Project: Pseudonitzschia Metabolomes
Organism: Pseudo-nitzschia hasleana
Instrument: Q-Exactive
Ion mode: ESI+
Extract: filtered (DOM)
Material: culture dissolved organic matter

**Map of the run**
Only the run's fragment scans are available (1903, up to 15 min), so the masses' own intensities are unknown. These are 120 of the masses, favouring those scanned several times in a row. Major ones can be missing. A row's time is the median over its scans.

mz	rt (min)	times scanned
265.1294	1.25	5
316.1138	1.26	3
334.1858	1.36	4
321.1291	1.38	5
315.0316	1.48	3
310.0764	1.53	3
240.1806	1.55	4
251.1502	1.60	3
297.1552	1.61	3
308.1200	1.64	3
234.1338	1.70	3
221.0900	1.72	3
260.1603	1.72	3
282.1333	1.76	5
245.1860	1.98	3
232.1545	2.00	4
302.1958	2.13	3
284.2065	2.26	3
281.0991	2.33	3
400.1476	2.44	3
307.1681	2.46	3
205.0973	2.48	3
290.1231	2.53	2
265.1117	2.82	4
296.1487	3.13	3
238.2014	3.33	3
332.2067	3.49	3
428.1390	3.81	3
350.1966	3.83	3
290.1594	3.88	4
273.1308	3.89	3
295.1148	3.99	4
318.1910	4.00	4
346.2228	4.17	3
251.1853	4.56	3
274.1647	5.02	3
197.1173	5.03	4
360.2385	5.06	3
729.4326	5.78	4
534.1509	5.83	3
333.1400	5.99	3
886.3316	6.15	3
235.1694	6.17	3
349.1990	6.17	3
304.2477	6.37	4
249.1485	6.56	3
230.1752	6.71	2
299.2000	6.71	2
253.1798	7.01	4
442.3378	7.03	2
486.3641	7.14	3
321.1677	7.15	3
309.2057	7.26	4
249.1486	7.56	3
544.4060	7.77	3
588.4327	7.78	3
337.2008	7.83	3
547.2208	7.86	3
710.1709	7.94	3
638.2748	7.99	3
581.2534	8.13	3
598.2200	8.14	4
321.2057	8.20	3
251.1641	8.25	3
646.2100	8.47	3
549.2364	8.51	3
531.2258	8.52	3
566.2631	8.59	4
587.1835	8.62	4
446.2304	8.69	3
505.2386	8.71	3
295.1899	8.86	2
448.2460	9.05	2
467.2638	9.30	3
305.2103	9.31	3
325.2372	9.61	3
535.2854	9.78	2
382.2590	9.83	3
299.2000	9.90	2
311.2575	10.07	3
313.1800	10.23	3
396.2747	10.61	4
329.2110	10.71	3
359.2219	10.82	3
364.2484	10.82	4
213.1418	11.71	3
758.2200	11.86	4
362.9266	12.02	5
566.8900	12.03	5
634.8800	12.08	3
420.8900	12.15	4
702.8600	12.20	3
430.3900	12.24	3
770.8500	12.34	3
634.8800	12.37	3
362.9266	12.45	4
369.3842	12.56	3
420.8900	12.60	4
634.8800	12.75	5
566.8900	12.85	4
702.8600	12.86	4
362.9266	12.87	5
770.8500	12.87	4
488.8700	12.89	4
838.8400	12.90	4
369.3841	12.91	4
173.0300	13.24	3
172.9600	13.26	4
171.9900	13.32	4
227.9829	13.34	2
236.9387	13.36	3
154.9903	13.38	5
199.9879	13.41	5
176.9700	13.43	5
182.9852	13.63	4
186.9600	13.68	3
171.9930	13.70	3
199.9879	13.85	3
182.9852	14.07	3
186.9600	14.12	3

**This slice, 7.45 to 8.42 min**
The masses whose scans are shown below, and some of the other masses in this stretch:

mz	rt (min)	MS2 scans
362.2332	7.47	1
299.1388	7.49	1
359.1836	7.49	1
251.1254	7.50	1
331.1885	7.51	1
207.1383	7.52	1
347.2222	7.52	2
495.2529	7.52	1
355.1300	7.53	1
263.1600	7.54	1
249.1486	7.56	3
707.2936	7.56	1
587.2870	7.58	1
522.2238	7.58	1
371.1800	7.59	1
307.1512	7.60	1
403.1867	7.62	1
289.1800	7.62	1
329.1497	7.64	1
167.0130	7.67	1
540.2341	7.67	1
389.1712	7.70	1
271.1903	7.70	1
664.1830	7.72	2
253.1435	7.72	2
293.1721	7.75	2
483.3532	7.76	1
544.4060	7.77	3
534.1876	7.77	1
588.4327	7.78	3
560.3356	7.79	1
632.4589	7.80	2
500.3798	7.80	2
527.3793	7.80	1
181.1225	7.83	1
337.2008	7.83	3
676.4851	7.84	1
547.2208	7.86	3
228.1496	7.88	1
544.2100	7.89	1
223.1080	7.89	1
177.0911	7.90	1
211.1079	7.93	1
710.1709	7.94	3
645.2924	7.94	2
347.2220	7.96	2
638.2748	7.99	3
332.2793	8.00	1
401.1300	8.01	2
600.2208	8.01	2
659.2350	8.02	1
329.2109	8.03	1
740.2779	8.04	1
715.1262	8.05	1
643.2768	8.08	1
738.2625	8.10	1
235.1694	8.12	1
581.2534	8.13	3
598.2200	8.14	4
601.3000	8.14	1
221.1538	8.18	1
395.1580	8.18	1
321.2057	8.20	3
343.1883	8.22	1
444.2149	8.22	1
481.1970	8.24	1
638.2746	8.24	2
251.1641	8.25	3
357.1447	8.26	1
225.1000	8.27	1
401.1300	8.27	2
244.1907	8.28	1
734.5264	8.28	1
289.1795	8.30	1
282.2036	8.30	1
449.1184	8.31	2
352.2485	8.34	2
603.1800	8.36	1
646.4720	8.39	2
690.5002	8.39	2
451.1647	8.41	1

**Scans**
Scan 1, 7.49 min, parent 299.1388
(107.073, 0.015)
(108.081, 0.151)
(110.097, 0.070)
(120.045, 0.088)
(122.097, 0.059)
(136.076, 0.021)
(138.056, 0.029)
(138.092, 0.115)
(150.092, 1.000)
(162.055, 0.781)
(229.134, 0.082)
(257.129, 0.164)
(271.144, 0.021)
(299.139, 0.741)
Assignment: Composition C17H19N2O3+; not identified further. This scan alone may not settle the call. Estimated probability 0.92.
Peak assignments:
  108.081 C7H10N+
  110.097 C7H12N+
  120.045 C7H6NO+
  122.097 C8H12N+
  138.092 C8H12NO+
  150.092 C9H12NO+
  162.055 C9H8NO2+
  229.134 C14H17N2O+
  257.129 C15H17N2O2+
  299.139 C17H19N2O3+ precursor

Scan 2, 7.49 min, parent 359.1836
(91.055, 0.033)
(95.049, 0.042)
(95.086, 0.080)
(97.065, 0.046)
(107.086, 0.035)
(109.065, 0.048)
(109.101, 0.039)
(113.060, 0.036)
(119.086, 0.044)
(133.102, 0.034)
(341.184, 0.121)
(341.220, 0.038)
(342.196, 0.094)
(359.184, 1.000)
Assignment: Best ion formula, uncertain: C19H28NaO5+. Another ion of the same compound would help confirm this. Estimated probability 0.90.
Peak assignments:
  91.055 C7H7+
  95.049 C6H7O+
  95.086 C7H11+
  97.065 C6H9O+
  107.086 C8H11+
  109.065 C7H9O+
  109.101 C8H13+
  113.060 C6H9O2+
  119.086 C9H11+
  133.102 C10H13+
  359.184 C19H28NaO5+ precursor

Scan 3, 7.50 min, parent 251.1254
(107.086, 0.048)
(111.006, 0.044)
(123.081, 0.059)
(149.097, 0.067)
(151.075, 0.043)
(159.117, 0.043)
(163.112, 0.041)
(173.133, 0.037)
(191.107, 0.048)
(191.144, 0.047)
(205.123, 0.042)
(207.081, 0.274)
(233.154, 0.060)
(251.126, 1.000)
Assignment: Likely formula C12H20O4 ([M+Na]+, ion C12H20NaO4+). This scan alone may not settle the call. Estimated probability 0.81.
Peak assignments:
  107.086 C8H11+
  111.006 C3H4NaO3+
  123.081 C8H11O+
  149.097 C10H13O+
  151.075 C9H11O2+
  159.117 C12H15+
  163.112 C11H15O+
  191.107 C12H15O2+
  251.126 C12H20NaO4+ precursor

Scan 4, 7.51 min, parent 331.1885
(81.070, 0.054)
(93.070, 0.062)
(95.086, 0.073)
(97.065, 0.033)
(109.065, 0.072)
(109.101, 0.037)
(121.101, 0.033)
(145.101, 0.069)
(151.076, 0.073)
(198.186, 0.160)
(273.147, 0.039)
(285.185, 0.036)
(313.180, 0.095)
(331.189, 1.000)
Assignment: Best ion formula, uncertain: C18H28NaO4+. This scan alone may not settle the call. Estimated probability 0.64.
Peak assignments:
  81.070 C6H9+
  93.070 C7H9+
  95.086 C7H11+
  97.065 C6H9O+
  109.065 C7H9O+
  109.101 C8H13+
  121.101 C9H13+
  145.101 C11H13+
  151.076 C9H11O2+
  273.147 C15H22NaO3+
  331.189 C18H28NaO4+ precursor

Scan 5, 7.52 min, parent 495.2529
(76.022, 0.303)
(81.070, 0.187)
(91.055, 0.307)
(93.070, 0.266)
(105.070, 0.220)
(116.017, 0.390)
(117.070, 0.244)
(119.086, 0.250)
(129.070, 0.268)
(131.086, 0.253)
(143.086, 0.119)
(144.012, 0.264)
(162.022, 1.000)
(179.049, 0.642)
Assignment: Likely formula C25H38N2O6S ([M+H]+, ion C25H39N2O6S+). Estimated probability 0.74.
Peak assignments:
  76.022 C2H6NS+
  81.070 C6H9+
  91.055 C7H7+
  93.070 C7H9+
  105.070 C8H9+
  116.017 C4H6NOS+
  117.070 C9H9+
  119.086 C9H11+
  129.070 C10H9+
  131.086 C10H11+
  143.086 C11H11+
  144.012 C5H6NO2S+
  162.022 C5H8NO3S+
Candidates for C25H38N2O6S [M+H]+, with the chance of each:
  Leukotriene d5, CCC=CCC=CCC=CC=CC=CC(SCC(N)C(=O)NCC(=O)O)C(O)CCCC(=O)O (0.18)
  something else (0.82)

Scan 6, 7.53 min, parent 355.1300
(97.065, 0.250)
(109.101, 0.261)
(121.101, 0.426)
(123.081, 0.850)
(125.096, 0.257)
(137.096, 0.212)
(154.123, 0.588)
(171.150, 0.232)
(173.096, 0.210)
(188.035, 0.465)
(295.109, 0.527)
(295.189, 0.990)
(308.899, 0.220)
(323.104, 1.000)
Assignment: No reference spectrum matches. Formula: undetermined. Neutral losses: CH4O to 323.104, C2H4O2 to 295.109. Small ions: 154.123 C9H16NO+, 137.096 C9H13O+, 125.096 C8H13O+, 123.081 C8H11O+, 121.101 C9H13+, 109.101 C8H13+, 97.065 C6H9O+.

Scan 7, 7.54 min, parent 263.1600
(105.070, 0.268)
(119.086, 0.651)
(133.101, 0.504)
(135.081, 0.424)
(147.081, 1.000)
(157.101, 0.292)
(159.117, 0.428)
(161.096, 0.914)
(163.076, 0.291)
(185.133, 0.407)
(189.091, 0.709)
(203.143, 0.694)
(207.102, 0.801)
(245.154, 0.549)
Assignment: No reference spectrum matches. Formula: undetermined.

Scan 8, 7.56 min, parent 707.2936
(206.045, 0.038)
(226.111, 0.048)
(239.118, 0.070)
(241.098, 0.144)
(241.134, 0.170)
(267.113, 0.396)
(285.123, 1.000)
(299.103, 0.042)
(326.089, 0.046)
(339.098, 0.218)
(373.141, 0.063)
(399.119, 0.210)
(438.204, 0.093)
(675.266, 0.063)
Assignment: Best ion formula, uncertain: C36H43N4O11+. Estimated probability 0.61.
Peak assignments:
  239.118 C15H15N2O+
  241.098 C14H13N2O2+
  241.134 C15H17N2O+
  267.113 C16H15N2O2+
  285.123 C16H17N2O3+
  299.103 C16H15N2O4+
  339.098 C18H15N2O5+
  373.141 C19H21N2O6+
  399.119 C20H19N2O7+
  438.204 C24H28N3O5+
  675.266 C35H39N4O10+

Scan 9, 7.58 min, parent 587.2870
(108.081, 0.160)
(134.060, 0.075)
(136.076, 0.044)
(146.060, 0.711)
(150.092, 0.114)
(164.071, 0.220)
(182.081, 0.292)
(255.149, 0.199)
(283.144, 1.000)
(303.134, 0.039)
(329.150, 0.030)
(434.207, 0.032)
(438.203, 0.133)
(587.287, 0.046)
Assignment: Likely formula C33H38N4O6 ([M+H]+, ion C33H39N4O6+). Estimated probability 0.87.
Peak assignments:
  108.081 C7H10N+
  134.060 C8H8NO+
  136.076 C8H10NO+
  146.060 C9H8NO+
  150.092 C9H12NO+
  164.071 C9H10NO2+
  182.081 C9H12NO3+
  255.149 C16H19N2O+
  283.144 C17H19N2O2+
  438.203 C24H28N3O5+
  587.287 C33H39N4O6+ precursor
Candidates for C33H38N4O6 [M+H]+, with the chance of each:
  C=CC1=C(C)C(Cc2[nH]c(C3CC(=O)c4c3[nH]c(Cc3[nH]c(C=O)c(C)c3CCO)c4C)c(CCC(=O)O)c2C)NC1=O (0.12)
  something else (0.88)

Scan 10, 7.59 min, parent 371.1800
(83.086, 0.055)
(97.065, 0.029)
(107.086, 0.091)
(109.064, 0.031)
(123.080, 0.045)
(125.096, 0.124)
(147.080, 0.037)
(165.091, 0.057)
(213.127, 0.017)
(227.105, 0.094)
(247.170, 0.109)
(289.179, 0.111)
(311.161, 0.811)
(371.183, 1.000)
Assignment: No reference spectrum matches. Formula: undetermined. Small ions: 165.091 C10H13O2+, 125.096 C8H13O+, 123.080 C8H11O+, 107.086 C8H11+, 83.086 C6H11+.

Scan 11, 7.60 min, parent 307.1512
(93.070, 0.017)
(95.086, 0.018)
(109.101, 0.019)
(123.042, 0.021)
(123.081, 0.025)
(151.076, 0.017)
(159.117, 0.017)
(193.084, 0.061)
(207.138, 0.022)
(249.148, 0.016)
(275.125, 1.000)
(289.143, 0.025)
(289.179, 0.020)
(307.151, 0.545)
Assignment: Best ion formula, uncertain: C15H24NaO5+. This scan alone may not settle the call. Estimated probability 0.70.
Peak assignments:
  193.084 C9H14NaO3+
  275.125 C14H20NaO4+
  307.151 C15H24NaO5+ precursor
Candidates for C15H24O5 [M+Na]+, with the chance of each:
  Dihydroartemisinin, CC1CCC2C(C)C(O)OC3OC4(C)CCC1C32OO4 (0.28)
  CC1CCC2C(C)C(O)OC3OCC4(C)CC1C32OO4 (0.12)
  CC(C=O)C1CCC(C)C2CCC3(C)OOC12C(O)O3 (0.10)
  CC1C(O)OC2OC3(C)CCC4(C)CCCC1C24OO3 (0.03)
  CC1CCC2C(C)C(O)OC3OC4(C)OC32C1CC4O (0.03)
  something else (0.44)

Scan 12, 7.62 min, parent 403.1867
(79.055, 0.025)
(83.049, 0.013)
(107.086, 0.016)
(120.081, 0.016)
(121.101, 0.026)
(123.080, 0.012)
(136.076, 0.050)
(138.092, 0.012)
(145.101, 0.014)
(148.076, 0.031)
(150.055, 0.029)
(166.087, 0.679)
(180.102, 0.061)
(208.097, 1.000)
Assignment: Likely formula C21H26N2O6 ([M+H]+, ion C21H27N2O6+). Estimated probability 0.78.
Peak assignments:
  136.076 C8H10NO+
  166.087 C9H12NO2+
  180.102 C10H14NO2+
  208.097 C11H14NO3+
Candidates for C21H26N2O6 [M+H]+, with the chance of each:
  COC(=O)CCc1c(Cc2[nH]c(C=O)c(C)c2CCC(=O)OC)[nH]c(C=O)c1C (0.43)
  COC(=O)CCc1c(C=O)[nH]c(Cc2[nH]c(C=O)c(C)c2CCC(=O)OC)c1C (in silico) (0.03)
  something else (0.54)

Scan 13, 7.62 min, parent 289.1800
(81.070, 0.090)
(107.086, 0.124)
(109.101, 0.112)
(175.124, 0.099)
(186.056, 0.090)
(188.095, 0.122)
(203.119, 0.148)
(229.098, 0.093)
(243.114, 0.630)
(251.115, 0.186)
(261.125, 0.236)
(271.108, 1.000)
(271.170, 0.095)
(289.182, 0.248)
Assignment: Best ion formula, uncertain: C18H25O3+.

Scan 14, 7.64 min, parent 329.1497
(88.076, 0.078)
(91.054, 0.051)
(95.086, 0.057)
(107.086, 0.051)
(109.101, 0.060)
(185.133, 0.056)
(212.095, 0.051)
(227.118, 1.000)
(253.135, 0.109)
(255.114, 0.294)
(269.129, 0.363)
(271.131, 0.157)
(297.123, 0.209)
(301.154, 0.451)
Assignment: [M+H]+ of C18H20N2O4; a weak lead is C=CC1=C(C)C(=O)NC1=Cc1[nH]c(C=O)c(CCC(=O)OC)c1C or something close to it. Estimated probability 0.51.
Peak assignments:
  88.076 C4H10NO+
  91.054 C7H7+
  95.086 C7H11+
  107.086 C8H11+
  109.101 C8H13+
  185.133 C14H17+
  227.118 C14H15N2O+
  255.114 C15H15N2O2+
  269.129 C16H17N2O2+
  297.123 C17H17N2O3+
  301.154 C17H21N2O3+

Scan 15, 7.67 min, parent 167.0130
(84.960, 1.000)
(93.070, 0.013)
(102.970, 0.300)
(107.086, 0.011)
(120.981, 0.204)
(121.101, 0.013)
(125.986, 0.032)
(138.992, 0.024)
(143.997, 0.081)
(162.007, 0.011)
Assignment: Reads as inorganic or metal-containing ion. Estimated probability 0.80.

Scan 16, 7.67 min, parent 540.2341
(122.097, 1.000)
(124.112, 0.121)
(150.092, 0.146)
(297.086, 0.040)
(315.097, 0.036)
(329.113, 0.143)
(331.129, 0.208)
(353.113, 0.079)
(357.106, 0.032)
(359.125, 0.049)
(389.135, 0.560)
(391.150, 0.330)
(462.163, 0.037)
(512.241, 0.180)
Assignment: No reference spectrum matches. Formula: undetermined. Small ions: 150.092 C9H12NO+, 124.112 C8H14N+, 122.097 C8H12N+.

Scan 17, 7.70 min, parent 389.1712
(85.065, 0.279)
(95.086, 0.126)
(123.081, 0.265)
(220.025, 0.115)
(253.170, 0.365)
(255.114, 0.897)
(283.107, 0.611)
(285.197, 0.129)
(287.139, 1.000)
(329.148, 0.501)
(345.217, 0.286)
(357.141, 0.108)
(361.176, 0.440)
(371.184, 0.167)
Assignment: Likely formula C20H24N2O6 ([M+H]+, ion C20H25N2O6+). Estimated probability 0.75.
Peak assignments:
  85.065 C5H9O+
  95.086 C7H11+
  123.081 C8H11O+
  220.025 C10H6NO5+
  253.170 C17H21N2+
  255.114 C15H15N2O2+
  287.139 C16H19N2O3+
  361.176 C19H25N2O5+
Candidates for C20H24N2O6 [M+H]+, with the chance of each:
  COC(=O)CCc1c(-c2[nH]c(C=O)c(C)c2CCC(=O)OC)[nH]c(C=O)c1C (0.10)
  COC(=O)CCc1c(C=O)[nH]c(-c2[nH]c(C=O)c(CCC(=O)OC)c2C)c1C (0.09)
  something else (0.81)

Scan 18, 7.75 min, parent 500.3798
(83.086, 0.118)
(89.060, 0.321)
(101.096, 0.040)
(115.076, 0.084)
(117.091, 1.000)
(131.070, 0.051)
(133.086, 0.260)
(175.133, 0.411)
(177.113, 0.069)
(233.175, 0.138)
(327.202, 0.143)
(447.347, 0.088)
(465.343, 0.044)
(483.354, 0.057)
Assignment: [M+NH4]+ of C24H50O9; probably PPG (8), CC(O)COC(C)COC(C)COC(C)COC(C)COC(C)COC(C)COC(C)CO or a near isomer. Estimated probability 0.79.
Peak assignments:
  83.086 C6H11+
  89.060 C4H9O2+
  115.076 C6H11O2+
  117.091 C6H13O2+
  131.070 C6H11O3+
  133.086 C6H13O3+
  175.133 C9H19O3+
  177.113 C8H17O4+
  233.175 C12H25O4+
  327.202 C14H31O8+
  465.343 C24H49O8+
  483.354 C24H51O9+
Candidates for C24H50O9 [M+NH4]+, with the chance of each:
  PPG (8), CC(O)COC(C)COC(C)COC(C)COC(C)COC(C)COC(C)COC(C)CO (0.46)
  CC(O)COC(C)COC(C)COC(C)COCC(C)OCC(C)OCC(C)OCC(C)O (0.11)
  OCCCOCCCOCCCOCCCOCCCOCCCOCCCOCCCO (0.07)
  something else (0.36)

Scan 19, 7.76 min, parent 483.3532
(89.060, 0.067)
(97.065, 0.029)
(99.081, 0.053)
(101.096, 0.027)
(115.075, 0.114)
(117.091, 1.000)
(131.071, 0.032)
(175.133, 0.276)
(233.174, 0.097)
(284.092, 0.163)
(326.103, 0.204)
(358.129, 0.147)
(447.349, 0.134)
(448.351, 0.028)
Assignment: Appears at about the same time as scan 18, and together they fit one molecule, C24H50O9, as [M+NH4]+ there and [M+H]+ here. Tentatively PPG (8), CC(O)COC(C)COC(C)COC(C)COC(C)COC(C)COC(C)COC(C)CO (C24H50O9, [M+H]+). Estimated probability 0.60.
Peak assignments:
  89.060 C4H9O2+
  99.081 C6H11O+
  115.075 C6H11O2+
  117.091 C6H13O2+
  175.133 C9H19O3+
Candidates for C24H50O9 [M+H]+, with the chance of each:
  PPG (8), CC(O)COC(C)COC(C)COC(C)COC(C)COC(C)COC(C)COC(C)CO (0.60)
  CC(O)COC(C)COC(C)COC(C)COCC(C)OCC(C)OCC(C)OCC(C)O (0.06)
  OCCCOCCCOCCCOCCCOCCCOCCCOCCCOCCCO (0.06)
  something else (0.28)

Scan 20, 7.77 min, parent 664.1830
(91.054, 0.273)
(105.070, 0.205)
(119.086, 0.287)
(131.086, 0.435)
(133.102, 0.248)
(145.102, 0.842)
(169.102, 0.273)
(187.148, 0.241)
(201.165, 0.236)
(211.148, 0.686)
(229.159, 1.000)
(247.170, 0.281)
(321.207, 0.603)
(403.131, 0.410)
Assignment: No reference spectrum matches. Ranked ion formulas (unconfirmed): C25H34N3O18+ 0.18. Small ions: 169.102 C13H13+, 145.102 C11H13+, 133.102 C10H13+, 131.086 C10H11+, 119.086 C9H11+, 105.070 C8H9+, 91.054 C7H7+. Commonly read as 91.054 (benzyl or tropylium), though other structures fit.

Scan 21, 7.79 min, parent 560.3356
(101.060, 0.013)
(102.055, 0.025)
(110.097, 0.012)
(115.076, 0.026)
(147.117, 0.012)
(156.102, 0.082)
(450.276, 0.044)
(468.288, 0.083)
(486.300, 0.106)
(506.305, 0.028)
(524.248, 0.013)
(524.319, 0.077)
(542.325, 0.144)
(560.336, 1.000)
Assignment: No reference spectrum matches. Ranked ion formulas (unconfirmed): C33H47NNaO5+ 0.22. Neutral losses: H2O to 542.325, 3 H2O to 506.305. Small ions: 156.102 C8H14NO2+, 147.117 C11H15+, 115.076 C6H11O2+, 110.097 C7H12N+, 102.055 C4H8NO2+, 101.060 C5H9O2+.

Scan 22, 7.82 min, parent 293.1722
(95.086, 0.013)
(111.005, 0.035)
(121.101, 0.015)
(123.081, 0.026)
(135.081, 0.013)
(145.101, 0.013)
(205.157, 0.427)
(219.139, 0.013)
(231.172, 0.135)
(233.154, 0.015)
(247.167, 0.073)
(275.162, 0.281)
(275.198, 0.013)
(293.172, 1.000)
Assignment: Likely formula C15H26O4 ([M+Na]+, ion C15H26NaO4+). Estimated probability 0.81.
Peak assignments:
  111.005 C3H4NaO3+
  123.081 C8H11O+
  205.157 C12H22NaO+
  231.172 C14H24NaO+
  247.167 C14H24NaO2+
  275.162 C15H24NaO3+
  293.172 C15H26NaO4+ precursor

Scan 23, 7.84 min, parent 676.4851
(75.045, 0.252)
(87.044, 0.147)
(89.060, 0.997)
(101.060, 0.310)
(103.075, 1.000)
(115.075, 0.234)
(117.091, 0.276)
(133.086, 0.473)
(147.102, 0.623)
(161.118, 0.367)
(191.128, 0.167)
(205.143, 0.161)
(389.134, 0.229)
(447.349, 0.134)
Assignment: Likely formula C32H66O13 ([M+NH4]+, ion C32H70NO13+). Estimated probability 0.81.
Peak assignments:
  75.045 C3H7O2+
  87.044 C4H7O2+
  89.060 C4H9O2+
  101.060 C5H9O2+
  103.075 C5H11O2+
  115.075 C6H11O2+
  117.091 C6H13O2+
  133.086 C6H13O3+
  147.102 C7H15O3+
  161.118 C8H17O3+
  191.128 C9H19O4+
  205.143 C10H21O4+

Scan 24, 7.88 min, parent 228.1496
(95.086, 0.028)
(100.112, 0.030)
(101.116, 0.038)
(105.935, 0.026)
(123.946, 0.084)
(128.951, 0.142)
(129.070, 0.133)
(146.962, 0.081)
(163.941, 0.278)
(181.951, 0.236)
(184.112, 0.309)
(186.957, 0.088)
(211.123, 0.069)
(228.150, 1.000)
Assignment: Best ion formula, uncertain: C14H18N3+.

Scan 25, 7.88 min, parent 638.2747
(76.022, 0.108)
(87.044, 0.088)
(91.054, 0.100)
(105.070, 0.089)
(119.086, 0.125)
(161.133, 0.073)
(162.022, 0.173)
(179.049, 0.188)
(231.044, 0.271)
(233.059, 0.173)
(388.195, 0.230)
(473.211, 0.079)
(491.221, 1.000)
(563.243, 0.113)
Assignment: Likely formula C30H43N3O10S ([M+H]+, ion C30H44N3O10S+). Estimated probability 0.86.
Peak assignments:
  76.022 C2H6NS+
  87.044 C4H7O2+
  91.054 C7H7+
  105.070 C8H9+
  119.086 C9H11+
  161.133 C12H17+
  162.022 C5H8NO3S+
  388.195 C22H30NO3S+
  473.211 C25H33N2O5S+
  491.221 C25H35N2O6S+
  563.243 C28H39N2O8S+

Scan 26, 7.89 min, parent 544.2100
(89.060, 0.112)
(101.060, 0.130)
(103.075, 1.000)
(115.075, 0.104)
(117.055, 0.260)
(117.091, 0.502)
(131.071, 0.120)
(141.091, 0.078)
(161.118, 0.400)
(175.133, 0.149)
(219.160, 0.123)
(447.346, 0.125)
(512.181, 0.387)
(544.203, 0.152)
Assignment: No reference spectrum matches. Formula: undetermined. Small ions: 161.118 C8H17O3+, 141.091 C8H13O2+, 131.071 C6H11O3+, 117.091 C6H13O2+, 117.055 C5H9O3+, 115.075 C6H11O2+, 103.075 C5H11O2+, 101.060 C5H9O2+, 89.060 C4H9O2+.

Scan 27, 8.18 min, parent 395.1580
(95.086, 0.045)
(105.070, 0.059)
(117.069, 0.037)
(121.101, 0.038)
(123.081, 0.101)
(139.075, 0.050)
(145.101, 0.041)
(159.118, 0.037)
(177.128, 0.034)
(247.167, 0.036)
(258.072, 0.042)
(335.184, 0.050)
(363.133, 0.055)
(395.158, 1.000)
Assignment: Best ion formula, uncertain: C20H24N2NaO5+. Another ion of the same compound would help confirm this. Estimated probability 0.76.
Peak assignments:
  95.086 C7H11+
  105.070 C8H9+
  117.069 C9H9+
  121.101 C9H13+
  123.081 C8H11O+
  139.075 C8H11O2+
  145.101 C11H13+
  159.118 C12H15+
  177.128 C12H17O+
  363.133 C19H20N2NaO4+
  395.158 C20H24N2NaO5+ precursor

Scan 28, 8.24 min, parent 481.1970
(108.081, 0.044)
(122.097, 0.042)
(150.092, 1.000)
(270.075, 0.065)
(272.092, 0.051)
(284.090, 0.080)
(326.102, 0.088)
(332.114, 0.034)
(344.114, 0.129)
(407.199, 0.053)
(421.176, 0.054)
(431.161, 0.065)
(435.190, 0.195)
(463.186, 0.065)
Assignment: Likely formula C26H28N2O7 ([M+H]+, ion C26H29N2O7+). Estimated probability 0.88.
Peak assignments:
  108.081 C7H10N+
  122.097 C8H12N+
  150.092 C9H12NO+
  272.092 C15H14NO4+
  326.102 C18H16NO5+
  344.114 C18H18NO6+
  421.176 C24H25N2O5+
  431.161 C25H23N2O5+
  435.190 C25H27N2O5+
  463.186 C26H27N2O6+

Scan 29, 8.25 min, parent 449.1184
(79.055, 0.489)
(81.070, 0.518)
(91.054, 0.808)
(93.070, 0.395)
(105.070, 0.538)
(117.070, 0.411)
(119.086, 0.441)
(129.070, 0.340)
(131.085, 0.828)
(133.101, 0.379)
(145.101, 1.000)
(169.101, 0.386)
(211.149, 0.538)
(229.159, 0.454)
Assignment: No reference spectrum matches. Ranked ion formulas (unconfirmed): C20H21N2O10+ 0.32; C16H27NaO11P+ 0.19. Small ions: 169.101 C13H13+, 145.101 C11H13+, 133.101 C10H13+, 131.085 C10H11+, 129.070 C10H9+, 119.086 C9H11+, 117.070 C9H9+, 105.070 C8H9+, 93.070 C7H9+, 91.054 C7H7+, 81.070 C6H9+, 79.055 C6H7+. Commonly read as 91.054 (benzyl or tropylium), though other structures fit.

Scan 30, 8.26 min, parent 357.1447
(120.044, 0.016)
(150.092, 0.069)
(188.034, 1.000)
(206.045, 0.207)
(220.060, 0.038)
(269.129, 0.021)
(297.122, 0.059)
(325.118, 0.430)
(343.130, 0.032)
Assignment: Best ion formula, uncertain: C19H21N2O5+. Estimated probability 0.85.
Peak assignments:
  150.092 C9H12NO+
  188.034 C10H6NO3+
  206.045 C10H8NO4+
  325.118 C18H17N2O4+

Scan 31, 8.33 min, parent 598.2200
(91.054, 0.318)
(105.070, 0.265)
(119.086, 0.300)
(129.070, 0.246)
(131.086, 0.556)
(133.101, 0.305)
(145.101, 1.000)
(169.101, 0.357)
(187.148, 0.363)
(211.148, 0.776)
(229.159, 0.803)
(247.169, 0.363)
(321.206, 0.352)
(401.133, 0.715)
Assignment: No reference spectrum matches. Ranked ion formulas (unconfirmed): C20H40NO19+ 0.36; C31H37NO9P+ 0.19. Small ions: 169.101 C13H13+, 145.101 C11H13+, 133.101 C10H13+, 131.086 C10H11+, 129.070 C10H9+, 119.086 C9H11+, 105.070 C8H9+, 91.054 C7H7+. Commonly read as 91.054 (benzyl or tropylium), though other structures fit.

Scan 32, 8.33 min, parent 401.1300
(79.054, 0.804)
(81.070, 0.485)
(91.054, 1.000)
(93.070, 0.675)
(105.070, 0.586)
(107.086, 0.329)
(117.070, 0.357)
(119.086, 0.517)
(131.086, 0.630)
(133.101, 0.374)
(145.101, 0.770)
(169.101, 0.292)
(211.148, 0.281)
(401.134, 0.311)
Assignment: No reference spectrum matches. Ranked ion formulas (unconfirmed): C15H21N4O9+ 0.47; C14H25O13+ 0.31; C26H22ClO2+ 0.13. Small ions: 169.101 C13H13+, 145.101 C11H13+, 133.101 C10H13+, 131.086 C10H11+, 119.086 C9H11+, 117.070 C9H9+, 107.086 C8H11+, 105.070 C8H9+, 93.070 C7H9+, 91.054 C7H7+, 81.070 C6H9+, 79.054 C6H7+. Commonly read as 91.054 (benzyl or tropylium), though other structures fit.

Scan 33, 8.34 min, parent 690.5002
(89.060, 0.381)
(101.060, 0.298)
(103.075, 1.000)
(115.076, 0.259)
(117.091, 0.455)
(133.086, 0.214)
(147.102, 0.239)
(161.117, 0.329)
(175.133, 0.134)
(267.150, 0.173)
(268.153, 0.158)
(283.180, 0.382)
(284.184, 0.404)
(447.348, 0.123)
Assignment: Likely formula C33H68O13 ([M+NH4]+, ion C33H72NO13+). Estimated probability 0.74.
Peak assignments:
  89.060 C4H9O2+
  101.060 C5H9O2+
  103.075 C5H11O2+
  115.076 C6H11O2+
  117.091 C6H13O2+
  133.086 C6H13O3+
  147.102 C7H15O3+
  161.117 C8H17O3+
  175.133 C9H19O3+

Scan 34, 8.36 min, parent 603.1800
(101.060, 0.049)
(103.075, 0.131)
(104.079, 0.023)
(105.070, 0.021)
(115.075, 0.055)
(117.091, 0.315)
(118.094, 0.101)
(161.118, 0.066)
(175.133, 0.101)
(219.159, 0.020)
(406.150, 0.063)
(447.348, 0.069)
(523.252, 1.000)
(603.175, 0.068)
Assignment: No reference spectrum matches. Formula: undetermined. Small ions: 161.118 C8H17O3+, 117.091 C6H13O2+, 115.075 C6H11O2+, 103.075 C5H11O2+.

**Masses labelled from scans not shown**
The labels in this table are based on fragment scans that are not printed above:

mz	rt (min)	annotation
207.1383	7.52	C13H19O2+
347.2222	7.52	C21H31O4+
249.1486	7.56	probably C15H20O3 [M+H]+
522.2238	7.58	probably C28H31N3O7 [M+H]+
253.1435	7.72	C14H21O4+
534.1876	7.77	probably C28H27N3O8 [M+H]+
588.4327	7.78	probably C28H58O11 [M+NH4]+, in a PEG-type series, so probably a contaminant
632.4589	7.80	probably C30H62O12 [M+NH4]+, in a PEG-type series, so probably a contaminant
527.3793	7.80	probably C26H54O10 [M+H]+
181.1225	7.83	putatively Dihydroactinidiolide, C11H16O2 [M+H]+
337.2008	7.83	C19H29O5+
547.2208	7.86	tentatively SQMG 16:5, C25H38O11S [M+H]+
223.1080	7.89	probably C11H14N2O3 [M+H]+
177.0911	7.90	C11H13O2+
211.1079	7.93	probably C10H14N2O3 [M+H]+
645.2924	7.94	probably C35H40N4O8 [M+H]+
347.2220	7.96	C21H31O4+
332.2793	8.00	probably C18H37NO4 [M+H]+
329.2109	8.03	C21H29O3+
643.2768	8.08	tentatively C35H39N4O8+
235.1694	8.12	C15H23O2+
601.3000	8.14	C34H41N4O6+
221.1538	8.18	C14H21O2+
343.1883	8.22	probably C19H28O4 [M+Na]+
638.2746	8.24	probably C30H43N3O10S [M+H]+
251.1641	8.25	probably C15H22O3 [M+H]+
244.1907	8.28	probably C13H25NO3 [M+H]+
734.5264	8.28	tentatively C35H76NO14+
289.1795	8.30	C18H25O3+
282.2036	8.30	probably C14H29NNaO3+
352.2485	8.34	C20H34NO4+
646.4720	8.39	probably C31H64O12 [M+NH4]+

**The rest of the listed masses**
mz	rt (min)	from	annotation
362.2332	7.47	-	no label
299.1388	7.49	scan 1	probably C17H19N2O3+
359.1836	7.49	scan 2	tentatively C19H28NaO5+
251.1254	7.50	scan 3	probably C12H20O4 [M+Na]+
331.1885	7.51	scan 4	tentatively C18H28NaO4+
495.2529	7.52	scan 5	probably C25H38N2O6S [M+H]+
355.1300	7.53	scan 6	no label
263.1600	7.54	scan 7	no label
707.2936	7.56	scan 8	tentatively C36H43N4O11+
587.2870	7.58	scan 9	probably C33H38N4O6 [M+H]+
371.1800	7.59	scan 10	no label
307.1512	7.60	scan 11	tentatively C15H24NaO5+
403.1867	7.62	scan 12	probably C21H26N2O6 [M+H]+
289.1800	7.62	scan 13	tentatively C18H25O3+
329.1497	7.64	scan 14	tentatively C=CC1=C(C)C(=O)NC1=Cc1[nH]c(C=O)c(CCC(=O)OC)c1C or an isomer, C18H20N2O4 [M+H]+
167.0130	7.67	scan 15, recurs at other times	probably an inorganic or metal-containing ion (perhaps background, or a peak's tail)
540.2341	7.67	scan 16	no label
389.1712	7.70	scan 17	probably C20H24N2O6 [M+H]+
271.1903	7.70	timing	probably [M+H]+ of the molecule that gives 293.1721 (C15H26O4)
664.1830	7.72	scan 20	no label
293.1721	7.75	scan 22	probably C15H26O4 [M+Na]+
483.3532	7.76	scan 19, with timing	probably [M+H]+ of the molecule that gives 500.3798 (likely PPG (8) or an isomer), usually a lab contaminant
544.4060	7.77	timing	probably [M+NH4]+ of the molecule that gives 527.3793 (C26H54O10)
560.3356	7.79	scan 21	no label
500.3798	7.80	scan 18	likely PPG (8) or an isomer, C24H50O9 [M+NH4]+, usually a lab contaminant
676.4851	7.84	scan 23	probably C32H66O13 [M+NH4]+, in a PEG-type series, so probably a contaminant
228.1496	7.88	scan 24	tentatively C14H18N3+
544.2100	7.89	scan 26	no label
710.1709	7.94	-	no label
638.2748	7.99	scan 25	probably C30H43N3O10S [M+H]+
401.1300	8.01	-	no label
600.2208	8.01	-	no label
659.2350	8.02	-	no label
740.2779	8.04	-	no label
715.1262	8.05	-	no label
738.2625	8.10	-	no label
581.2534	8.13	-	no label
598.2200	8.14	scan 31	no label
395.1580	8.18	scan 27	tentatively C20H24N2NaO5+
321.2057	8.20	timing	probably [M+H]+ of the molecule that gives 343.1883 (C19H28O4)
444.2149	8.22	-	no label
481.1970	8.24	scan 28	probably C26H28N2O7 [M+H]+
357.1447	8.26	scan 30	tentatively C19H21N2O5+
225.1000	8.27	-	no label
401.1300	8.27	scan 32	no label
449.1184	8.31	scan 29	no label
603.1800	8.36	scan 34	no label
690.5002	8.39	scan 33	probably C33H68O13 [M+NH4]+
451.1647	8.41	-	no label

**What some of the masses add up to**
- At 7.75 min, 2 masses probably come from one molecule, C15H26O4: 293.1721 [M+Na]+ and 271.1903 [M+H]+.
- At 7.80 min, 2 masses probably come from one molecule, likely PPG (8) or an isomer (C24H50O9), usually a lab contaminant: 500.3798 [M+NH4]+ and 483.3532 [M+H]+.
- At 7.80 min, 2 masses probably come from one molecule, C26H54O10: 527.3793 [M+H]+ and 544.4060 [M+NH4]+.
- At 8.22 min, 2 masses probably come from one molecule, C19H28O4: 343.1883 [M+Na]+ and 321.2057 [M+H]+.